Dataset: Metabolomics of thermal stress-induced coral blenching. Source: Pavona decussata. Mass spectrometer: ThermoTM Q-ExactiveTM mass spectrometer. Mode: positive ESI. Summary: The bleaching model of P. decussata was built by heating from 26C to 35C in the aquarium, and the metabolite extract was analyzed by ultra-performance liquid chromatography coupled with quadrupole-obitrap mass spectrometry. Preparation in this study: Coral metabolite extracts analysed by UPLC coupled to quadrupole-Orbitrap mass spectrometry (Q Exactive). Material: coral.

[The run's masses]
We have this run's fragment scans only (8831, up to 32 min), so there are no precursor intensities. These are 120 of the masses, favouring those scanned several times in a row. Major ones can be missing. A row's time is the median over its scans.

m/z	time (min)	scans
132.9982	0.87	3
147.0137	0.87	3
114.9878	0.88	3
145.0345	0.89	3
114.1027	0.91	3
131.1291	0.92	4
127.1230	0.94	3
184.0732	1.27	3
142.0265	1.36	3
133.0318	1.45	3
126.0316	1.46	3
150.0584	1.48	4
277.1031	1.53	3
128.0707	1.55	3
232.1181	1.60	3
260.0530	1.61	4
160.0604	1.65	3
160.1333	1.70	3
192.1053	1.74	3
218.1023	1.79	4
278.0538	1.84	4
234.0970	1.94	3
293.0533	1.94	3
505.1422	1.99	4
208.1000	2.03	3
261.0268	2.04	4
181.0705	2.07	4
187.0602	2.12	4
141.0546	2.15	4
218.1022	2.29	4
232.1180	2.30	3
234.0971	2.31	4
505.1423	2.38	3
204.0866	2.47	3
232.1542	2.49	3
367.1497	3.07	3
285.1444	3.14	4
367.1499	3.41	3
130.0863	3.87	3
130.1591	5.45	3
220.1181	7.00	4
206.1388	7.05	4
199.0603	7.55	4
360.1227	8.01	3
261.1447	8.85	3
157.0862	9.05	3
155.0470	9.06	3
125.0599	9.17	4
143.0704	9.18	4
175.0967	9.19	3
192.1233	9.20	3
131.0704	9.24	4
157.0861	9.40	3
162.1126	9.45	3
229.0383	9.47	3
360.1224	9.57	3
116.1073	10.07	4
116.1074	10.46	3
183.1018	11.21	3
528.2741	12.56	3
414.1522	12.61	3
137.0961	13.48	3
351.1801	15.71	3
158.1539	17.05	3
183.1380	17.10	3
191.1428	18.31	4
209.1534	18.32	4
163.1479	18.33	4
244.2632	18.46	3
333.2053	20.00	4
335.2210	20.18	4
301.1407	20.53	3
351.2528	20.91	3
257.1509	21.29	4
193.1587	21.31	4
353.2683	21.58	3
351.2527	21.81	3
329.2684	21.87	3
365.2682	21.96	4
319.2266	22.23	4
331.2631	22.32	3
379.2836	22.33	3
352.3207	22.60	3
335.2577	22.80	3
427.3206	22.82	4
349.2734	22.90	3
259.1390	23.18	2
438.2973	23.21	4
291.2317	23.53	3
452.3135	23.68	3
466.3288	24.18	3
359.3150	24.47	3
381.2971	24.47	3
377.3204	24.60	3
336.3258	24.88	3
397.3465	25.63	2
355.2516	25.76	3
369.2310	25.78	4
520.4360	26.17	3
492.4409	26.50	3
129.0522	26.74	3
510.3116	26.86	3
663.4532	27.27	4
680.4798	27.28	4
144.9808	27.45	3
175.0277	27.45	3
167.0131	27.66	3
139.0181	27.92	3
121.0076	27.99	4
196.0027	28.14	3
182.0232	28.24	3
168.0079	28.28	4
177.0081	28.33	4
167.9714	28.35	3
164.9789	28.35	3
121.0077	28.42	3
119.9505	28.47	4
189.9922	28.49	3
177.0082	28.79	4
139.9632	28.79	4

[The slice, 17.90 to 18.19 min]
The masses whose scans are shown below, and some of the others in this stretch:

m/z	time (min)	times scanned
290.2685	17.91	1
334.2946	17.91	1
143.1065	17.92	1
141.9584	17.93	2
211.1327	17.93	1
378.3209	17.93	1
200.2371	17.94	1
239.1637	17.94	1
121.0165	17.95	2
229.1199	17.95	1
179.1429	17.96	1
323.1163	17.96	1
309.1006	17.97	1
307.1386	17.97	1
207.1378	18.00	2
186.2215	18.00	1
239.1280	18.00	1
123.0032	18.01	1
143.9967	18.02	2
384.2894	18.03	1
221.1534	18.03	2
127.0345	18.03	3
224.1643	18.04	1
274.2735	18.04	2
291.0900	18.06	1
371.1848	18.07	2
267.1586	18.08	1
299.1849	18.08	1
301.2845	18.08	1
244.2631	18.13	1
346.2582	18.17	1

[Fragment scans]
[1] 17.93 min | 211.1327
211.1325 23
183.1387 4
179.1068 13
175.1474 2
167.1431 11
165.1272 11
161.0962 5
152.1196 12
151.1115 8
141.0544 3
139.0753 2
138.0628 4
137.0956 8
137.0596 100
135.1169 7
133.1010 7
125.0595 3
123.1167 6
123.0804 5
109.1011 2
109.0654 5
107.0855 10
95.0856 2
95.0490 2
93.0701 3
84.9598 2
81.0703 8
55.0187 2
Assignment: Ion formula C12H19O3+; adduct and structure open. Confidence 1.00.
Peak assignments: 81.0703: C6H9+; 107.0855: C8H11+; 109.0654: C7H9O+; 123.0804: C8H11O+ loss of C4H8O2; 123.1167: C9H15+ loss of C3H4O3; 133.1010: C10H13+ loss of C2H6O3; 135.1169: C10H15+ loss of C2H4O3; 137.0596: C8H9O2+ loss of C4H10O; 137.0956: C9H13O+ loss of C3H6O2; 151.1115: C10H15O+ loss of C2H4O2; 161.0962: C11H13O+; 165.1272: C11H17O+ loss of CH2O2; 167.1431: C11H19O+ loss of CO2; 179.1068: C11H15O2+ loss of CH4O; 211.1325: precursor

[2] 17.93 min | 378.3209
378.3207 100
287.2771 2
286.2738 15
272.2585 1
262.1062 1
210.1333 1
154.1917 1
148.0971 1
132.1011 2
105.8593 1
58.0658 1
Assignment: Ion formula C20H44NO5+; adduct and structure open. Confidence 0.97.
Candidates for C20H44NO5 [M]+, with the chance of each: CCCCCCCCCCCC[N+](CCO)(CC(O)CO)CC(O)CO (in silico), p=0.20; something else, p=0.80
Peak assignments: 58.0658: C3H8N+; 148.0971: C6H14NO3+; 210.1333: C8H20NO5+; 272.2585: C16H34NO2+; 286.2738: C17H36NO2+ loss of C3H8O3; 378.3207: precursor

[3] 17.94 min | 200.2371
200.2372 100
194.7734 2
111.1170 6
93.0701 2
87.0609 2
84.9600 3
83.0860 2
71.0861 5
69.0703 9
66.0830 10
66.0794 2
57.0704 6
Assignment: Ion formula C13H30N+; adduct and structure open.

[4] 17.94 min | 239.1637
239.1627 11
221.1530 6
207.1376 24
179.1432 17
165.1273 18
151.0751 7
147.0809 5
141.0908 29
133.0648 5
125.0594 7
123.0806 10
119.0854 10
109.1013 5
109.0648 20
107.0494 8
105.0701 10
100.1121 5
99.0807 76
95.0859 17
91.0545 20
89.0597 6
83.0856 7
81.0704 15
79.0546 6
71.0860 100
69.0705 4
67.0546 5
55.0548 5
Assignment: Ion formula C14H23O3+; adduct and structure open. Confidence 0.98.
Peak assignments: 55.0548: C4H7+; 67.0546: C5H7+; 69.0705: C5H9+; 71.0860: C5H11+; 79.0546: C6H7+; 81.0704: C6H9+; 83.0856: C6H11+; 91.0545: C7H7+; 95.0859: C7H11+; 99.0807: C6H11O+; 105.0701: C8H9+; 107.0494: C7H7O+; 109.0648: C7H9O+; 109.1013: C8H13+; 119.0854: C9H11+; 123.0806: C8H11O+; 125.0594: C7H9O2+; 141.0908: C8H13O2+ loss of C6H10O; 151.0751: C9H11O2+ loss of C5H12O; 165.1273: C11H17O+ loss of C3H6O2; 179.1432: C12H19O+ loss of C2H4O2; 207.1376: C13H19O2+ loss of CH4O; 221.1530: C14H21O2+ loss of H2O; 239.1627: precursor

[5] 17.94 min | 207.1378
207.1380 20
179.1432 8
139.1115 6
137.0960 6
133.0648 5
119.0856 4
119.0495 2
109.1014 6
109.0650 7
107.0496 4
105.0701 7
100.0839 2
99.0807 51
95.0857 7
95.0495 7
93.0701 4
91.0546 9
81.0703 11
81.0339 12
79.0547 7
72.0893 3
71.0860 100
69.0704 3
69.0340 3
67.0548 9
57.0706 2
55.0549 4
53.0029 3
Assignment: Ion formula C13H19O2+; adduct and structure open. Confidence 0.99.
Peak assignments: 67.0548: C5H7+; 71.0860: C5H11+; 79.0547: C6H7+; 81.0339: C5H5O+; 81.0703: C6H9+; 91.0546: C7H7+; 95.0495: C6H7O+; 95.0857: C7H11+; 99.0807: C6H11O+; 105.0701: C8H9+; 109.0650: C7H9O+ loss of C6H10O; 109.1014: C8H13+ loss of C5H6O2; 119.0856: C9H11+ loss of C4H8O2; 133.0648: C9H9O+ loss of C4H10O; 137.0960: C9H13O+ loss of C4H6O; 139.1115: C9H15O+ loss of C4H4O; 179.1432: C12H19O+ loss of CO; 207.1380: precursor

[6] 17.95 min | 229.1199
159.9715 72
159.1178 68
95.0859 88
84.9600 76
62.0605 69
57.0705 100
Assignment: Ion formula C13H18NaO2+; adduct and structure open. This ion alone may not settle the call. Confidence 0.97.
Peak assignments: 57.0705: C4H9+; 95.0859: C7H11+; 159.1178: C12H15+ loss of CH3NaO2

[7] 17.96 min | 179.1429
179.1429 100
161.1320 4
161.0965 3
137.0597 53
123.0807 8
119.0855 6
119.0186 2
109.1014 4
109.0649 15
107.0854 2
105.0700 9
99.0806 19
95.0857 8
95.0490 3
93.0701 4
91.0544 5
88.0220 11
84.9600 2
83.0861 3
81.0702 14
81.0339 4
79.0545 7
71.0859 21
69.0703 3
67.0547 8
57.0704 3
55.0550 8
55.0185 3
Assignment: Ion formula C12H19O+; adduct and structure open. Confidence 0.98.
Peak assignments: 55.0185: C3H3O+; 55.0550: C4H7+; 57.0704: C4H9+; 67.0547: C5H7+; 69.0703: C5H9+; 71.0859: C5H11+; 79.0545: C6H7+; 81.0339: C5H5O+ loss of C7H14; 81.0702: C6H9+ loss of C6H10O; 83.0861: C6H11+ loss of C6H8O; 91.0544: C7H7+ loss of C5H12O; 93.0701: C7H9+ loss of C5H10O; 95.0490: C6H7O+ loss of C6H12; 95.0857: C7H11+ loss of C5H8O; 99.0806: C6H11O+ loss of C6H8; 105.0700: C8H9+ loss of C4H10O; 109.0649: C7H9O+ loss of C5H10; 109.1014: C8H13+ loss of C4H6O; 119.0855: C9H11+ loss of C3H8O; 123.0807: C8H11O+ loss of C4H8; 161.1320: C12H17+ loss of H2O; 179.1429: precursor

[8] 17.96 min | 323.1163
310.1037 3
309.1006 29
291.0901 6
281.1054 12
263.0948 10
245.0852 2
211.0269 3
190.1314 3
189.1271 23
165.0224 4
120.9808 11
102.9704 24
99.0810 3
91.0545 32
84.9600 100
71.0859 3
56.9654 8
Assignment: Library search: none. No confident formula. Precursor loses C2H2O to 281.1054, C2H4O2 to 263.0948. Fragments with one fitting formula: 91.0545 C7H7+. Often a marker: 91.0545 (benzyl or tropylium); isomers are possible.

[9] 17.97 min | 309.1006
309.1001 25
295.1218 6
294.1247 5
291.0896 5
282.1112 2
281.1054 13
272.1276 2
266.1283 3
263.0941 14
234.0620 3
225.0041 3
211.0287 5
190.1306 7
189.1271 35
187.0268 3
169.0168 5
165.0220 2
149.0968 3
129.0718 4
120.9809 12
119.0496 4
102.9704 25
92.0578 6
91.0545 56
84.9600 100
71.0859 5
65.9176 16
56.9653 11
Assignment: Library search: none. No confident formula. Precursor loses CO to 281.1054. Fragments with one fitting formula: 91.0545 C7H7+. Often a marker: 91.0545 (benzyl or tropylium); isomers are possible.

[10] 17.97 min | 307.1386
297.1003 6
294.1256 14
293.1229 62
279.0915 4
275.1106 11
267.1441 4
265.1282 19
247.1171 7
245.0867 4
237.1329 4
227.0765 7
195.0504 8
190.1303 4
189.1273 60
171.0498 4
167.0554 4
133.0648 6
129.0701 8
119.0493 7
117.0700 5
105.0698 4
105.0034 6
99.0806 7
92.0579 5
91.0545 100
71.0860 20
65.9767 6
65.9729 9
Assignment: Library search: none. Ranked ion formulas (unconfirmed): C13H23O8+, score 0.41. Precursor loses C2H2O to 265.1282. Fragments with one fitting formula: 99.0806 C6H11O+, 91.0545 C7H7+, 71.0860 C5H11+. Often a marker: 91.0545 (benzyl or tropylium); isomers are possible.

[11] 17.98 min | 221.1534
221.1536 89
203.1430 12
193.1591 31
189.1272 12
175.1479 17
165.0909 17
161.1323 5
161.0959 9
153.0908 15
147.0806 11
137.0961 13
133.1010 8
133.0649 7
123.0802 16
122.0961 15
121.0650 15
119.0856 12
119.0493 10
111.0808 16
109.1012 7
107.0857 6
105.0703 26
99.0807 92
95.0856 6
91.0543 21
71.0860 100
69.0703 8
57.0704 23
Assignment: Ion formula C14H21O2+; adduct and structure open. Confidence 0.98.
Peak assignments: 57.0704: C4H9+; 69.0703: C5H9+; 71.0860: C5H11+; 91.0543: C7H7+; 95.0856: C7H11+; 99.0807: C6H11O+; 105.0703: C8H9+; 107.0857: C8H11+; 109.1012: C8H13+; 111.0808: C7H11O+; 119.0493: C8H7O+; 119.0856: C9H11+; 121.0650: C8H9O+; 123.0802: C8H11O+ loss of C6H10O; 133.0649: C9H9O+ loss of C5H12O; 133.1010: C10H13+ loss of C4H8O2; 137.0961: C9H13O+ loss of C5H8O; 147.0806: C10H11O+ loss of C4H10O; 153.0908: C9H13O2+ loss of C5H8; 161.0959: C11H13O+ loss of C3H8O; 161.1323: C12H17+ loss of C2H4O2; 165.0909: C10H13O2+ loss of C4H8; 175.1479: C13H19+ loss of CH2O2; 189.1272: C13H17O+ loss of CH4O; 193.1591: C13H21O+ loss of CO; 203.1430: C14H19O+ loss of H2O; 221.1536: precursor

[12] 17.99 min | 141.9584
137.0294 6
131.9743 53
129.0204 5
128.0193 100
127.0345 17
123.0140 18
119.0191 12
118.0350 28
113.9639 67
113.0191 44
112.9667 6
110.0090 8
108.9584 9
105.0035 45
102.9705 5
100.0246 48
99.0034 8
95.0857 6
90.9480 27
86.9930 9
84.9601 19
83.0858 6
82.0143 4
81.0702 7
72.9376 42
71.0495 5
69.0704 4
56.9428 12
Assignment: Probably not a sample metabolite as such: iron adduct ion, FeC3H4NO2+. Confidence 0.93.

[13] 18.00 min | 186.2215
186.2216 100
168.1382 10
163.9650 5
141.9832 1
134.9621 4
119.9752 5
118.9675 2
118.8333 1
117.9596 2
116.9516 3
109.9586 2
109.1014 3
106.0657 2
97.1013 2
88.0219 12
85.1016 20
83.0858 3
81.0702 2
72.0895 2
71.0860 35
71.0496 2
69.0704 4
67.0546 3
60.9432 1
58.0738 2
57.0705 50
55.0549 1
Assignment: Ion formula C12H28N+; adduct and structure open. Confidence 1.00. Likely class: Organonitrogen compounds.
Peak assignments: 57.0705: C4H9+; 69.0704: C5H9+; 71.0860: C5H11+; 83.0858: C6H11+; 85.1016: C6H13+; 186.2216: precursor

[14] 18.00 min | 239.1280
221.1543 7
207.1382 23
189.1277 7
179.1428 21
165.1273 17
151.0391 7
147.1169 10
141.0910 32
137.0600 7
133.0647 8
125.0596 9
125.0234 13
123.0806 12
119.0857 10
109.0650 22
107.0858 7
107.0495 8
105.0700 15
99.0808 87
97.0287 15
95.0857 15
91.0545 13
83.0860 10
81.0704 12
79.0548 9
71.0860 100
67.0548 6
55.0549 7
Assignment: Ion formula C13H19O4+; adduct and structure open. Confidence 0.99.
Peak assignments: 55.0549: C4H7+; 67.0548: C5H7+; 71.0860: C5H11+; 79.0548: C6H7+; 81.0704: C6H9+; 83.0860: C6H11+; 91.0545: C7H7+; 95.0857: C7H11+; 97.0287: C5H5O2+; 99.0808: C6H11O+; 105.0700: C8H9+; 107.0495: C7H7O+; 107.0858: C8H11+; 109.0650: C7H9O+; 119.0857: C9H11+; 123.0806: C8H11O+; 125.0234: C6H5O3+; 125.0596: C7H9O2+; 133.0647: C9H9O+; 137.0600: C8H9O2+; 141.0910: C8H13O2+ loss of C5H6O2; 147.1169: C11H15+ loss of C2H4O4; 151.0391: C8H7O3+ loss of C5H12O; 165.1273: C11H17O+ loss of C2H2O3

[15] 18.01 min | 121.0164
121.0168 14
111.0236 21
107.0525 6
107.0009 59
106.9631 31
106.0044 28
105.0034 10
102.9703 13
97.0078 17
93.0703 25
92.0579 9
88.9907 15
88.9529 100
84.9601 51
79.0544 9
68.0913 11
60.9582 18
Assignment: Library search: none. No confident formula. Precursor loses CH4O to 88.9907.

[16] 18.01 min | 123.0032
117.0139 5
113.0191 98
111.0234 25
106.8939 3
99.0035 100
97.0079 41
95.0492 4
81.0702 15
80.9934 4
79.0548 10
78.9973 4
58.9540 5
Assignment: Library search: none. No confident formula.

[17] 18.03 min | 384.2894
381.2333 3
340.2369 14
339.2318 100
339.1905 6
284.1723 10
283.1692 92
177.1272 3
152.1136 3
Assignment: Ion formula C25H38NO2+; adduct and structure open. Confidence 0.97. Likely class: Benzene and substituted derivatives.
Peak assignments: 283.1692: C19H23O2+; 339.2318: C23H31O2+ loss of C2H7N

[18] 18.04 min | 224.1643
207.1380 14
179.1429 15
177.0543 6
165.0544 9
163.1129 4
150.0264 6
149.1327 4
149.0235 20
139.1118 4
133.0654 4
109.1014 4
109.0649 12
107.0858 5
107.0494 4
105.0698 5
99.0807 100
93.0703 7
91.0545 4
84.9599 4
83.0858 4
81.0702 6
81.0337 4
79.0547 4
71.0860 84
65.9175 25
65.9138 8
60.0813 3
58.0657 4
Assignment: Ion C13H22NO2+, likely [M+NH4]+ of C13H18O2; structure open. Confidence 0.79.
Peak assignments: 71.0860: C5H11+; 81.0702: C6H9+; 91.0545: C7H7+; 93.0703: C7H9+; 99.0807: C6H11O+; 105.0698: C8H9+; 107.0858: C8H11+; 109.0649: C7H9O+; 179.1429: C12H19O+ loss of CH3NO; 207.1380: C13H19O2+ loss of NH3

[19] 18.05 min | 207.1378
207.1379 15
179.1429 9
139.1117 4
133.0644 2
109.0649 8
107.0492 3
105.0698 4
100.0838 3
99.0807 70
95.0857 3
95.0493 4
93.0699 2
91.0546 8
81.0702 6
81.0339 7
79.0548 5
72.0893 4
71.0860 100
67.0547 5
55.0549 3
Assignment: Ion formula C13H19O2+; adduct and structure open. Confidence 0.99.
Peak assignments: 67.0547: C5H7+; 71.0860: C5H11+; 79.0548: C6H7+; 81.0339: C5H5O+; 81.0702: C6H9+; 91.0546: C7H7+; 99.0807: C6H11O+; 105.0698: C8H9+; 109.0649: C7H9O+ loss of C6H10O; 139.1117: C9H15O+ loss of C4H4O; 179.1429: C12H19O+ loss of CO; 207.1379: precursor

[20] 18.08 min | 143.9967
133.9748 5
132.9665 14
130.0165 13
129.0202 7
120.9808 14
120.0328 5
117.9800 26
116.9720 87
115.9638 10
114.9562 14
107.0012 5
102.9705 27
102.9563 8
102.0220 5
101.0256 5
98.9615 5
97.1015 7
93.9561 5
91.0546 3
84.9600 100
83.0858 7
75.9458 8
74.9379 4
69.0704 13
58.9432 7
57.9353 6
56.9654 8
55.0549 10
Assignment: Likely inorganic or metal-containing ion. Confidence 0.80.

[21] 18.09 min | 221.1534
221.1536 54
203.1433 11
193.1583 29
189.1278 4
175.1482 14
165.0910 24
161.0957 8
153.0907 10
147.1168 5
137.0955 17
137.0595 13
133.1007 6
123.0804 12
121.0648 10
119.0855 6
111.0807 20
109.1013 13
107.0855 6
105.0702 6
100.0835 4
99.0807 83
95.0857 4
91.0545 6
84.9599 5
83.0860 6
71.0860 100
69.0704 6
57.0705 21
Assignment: Ion formula C14H21O2+; adduct and structure open. Confidence 0.98.
Peak assignments: 57.0705: C4H9+; 69.0704: C5H9+; 71.0860: C5H11+; 83.0860: C6H11+; 91.0545: C7H7+; 95.0857: C7H11+; 99.0807: C6H11O+; 105.0702: C8H9+; 107.0855: C8H11+; 109.1013: C8H13+; 111.0807: C7H11O+; 119.0855: C9H11+; 121.0648: C8H9O+; 123.0804: C8H11O+ loss of C6H10O; 133.1007: C10H13+ loss of C4H8O2; 137.0595: C8H9O2+ loss of C6H12; 137.0955: C9H13O+ loss of C5H8O; 147.1168: C11H15+ loss of C3H6O2; 153.0907: C9H13O2+ loss of C5H8; 161.0957: C11H13O+ loss of C3H8O; 165.0910: C10H13O2+ loss of C4H8; 175.1482: C13H19+ loss of CH2O2; 189.1278: C13H17O+ loss of CH4O; 193.1583: C13H21O+ loss of CO; 203.1433: C14H19O+ loss of H2O; 221.1536: precursor

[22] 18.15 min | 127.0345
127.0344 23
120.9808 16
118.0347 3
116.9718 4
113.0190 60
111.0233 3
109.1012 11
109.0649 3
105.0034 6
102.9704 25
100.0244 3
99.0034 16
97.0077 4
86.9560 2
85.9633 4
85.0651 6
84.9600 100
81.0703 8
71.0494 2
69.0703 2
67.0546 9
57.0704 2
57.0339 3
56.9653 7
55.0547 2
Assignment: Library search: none. No confident formula. Precursor loses C2H4 to 99.0034. Fragments with one fitting formula: 67.0546 C5H7+.

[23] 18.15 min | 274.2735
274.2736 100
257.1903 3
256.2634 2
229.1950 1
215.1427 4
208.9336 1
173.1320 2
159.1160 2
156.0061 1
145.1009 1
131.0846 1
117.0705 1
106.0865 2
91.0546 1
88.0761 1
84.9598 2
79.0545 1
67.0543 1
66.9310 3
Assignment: Ion formula probably C16H36NO2+. A better scan would help confirm this.

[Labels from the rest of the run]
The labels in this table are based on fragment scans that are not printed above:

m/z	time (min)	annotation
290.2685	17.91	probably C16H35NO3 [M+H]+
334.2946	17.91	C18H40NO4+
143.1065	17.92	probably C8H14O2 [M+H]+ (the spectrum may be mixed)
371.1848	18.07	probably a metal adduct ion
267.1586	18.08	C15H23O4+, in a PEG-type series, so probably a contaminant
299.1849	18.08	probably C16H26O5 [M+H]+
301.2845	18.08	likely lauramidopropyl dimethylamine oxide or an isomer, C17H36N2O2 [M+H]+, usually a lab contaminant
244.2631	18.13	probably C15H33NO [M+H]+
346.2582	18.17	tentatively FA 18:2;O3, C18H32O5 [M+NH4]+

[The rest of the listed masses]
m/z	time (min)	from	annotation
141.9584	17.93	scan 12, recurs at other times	probably an iron adduct ion (perhaps background, or a peak's tail)
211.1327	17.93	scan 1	C12H19O3+
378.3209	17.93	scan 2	C20H44NO5+
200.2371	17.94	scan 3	probably C13H30N+
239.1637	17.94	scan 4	C14H23O3+
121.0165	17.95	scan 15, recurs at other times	unknown (perhaps background, or a peak's tail)
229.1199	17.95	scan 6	probably C13H18NaO2+
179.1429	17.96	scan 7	C12H19O+
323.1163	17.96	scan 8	unknown
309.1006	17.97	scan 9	unknown
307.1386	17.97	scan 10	unknown
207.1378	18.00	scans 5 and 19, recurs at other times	C13H19O2+ (perhaps background, or a peak's tail)
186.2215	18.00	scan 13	C12H28N+
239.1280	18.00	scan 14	C13H19O4+
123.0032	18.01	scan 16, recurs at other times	unknown (perhaps background, or a peak's tail)
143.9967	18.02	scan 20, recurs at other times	probably an inorganic or metal-containing ion (perhaps background, or a peak's tail)
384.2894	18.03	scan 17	C25H38NO2+
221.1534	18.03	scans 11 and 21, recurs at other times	C14H21O2+ (perhaps background, or a peak's tail)
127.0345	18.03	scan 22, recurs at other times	unknown (perhaps background, or a peak's tail)
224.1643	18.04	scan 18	probably C13H18O2 [M+NH4]+
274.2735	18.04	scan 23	tentatively C16H36NO2+
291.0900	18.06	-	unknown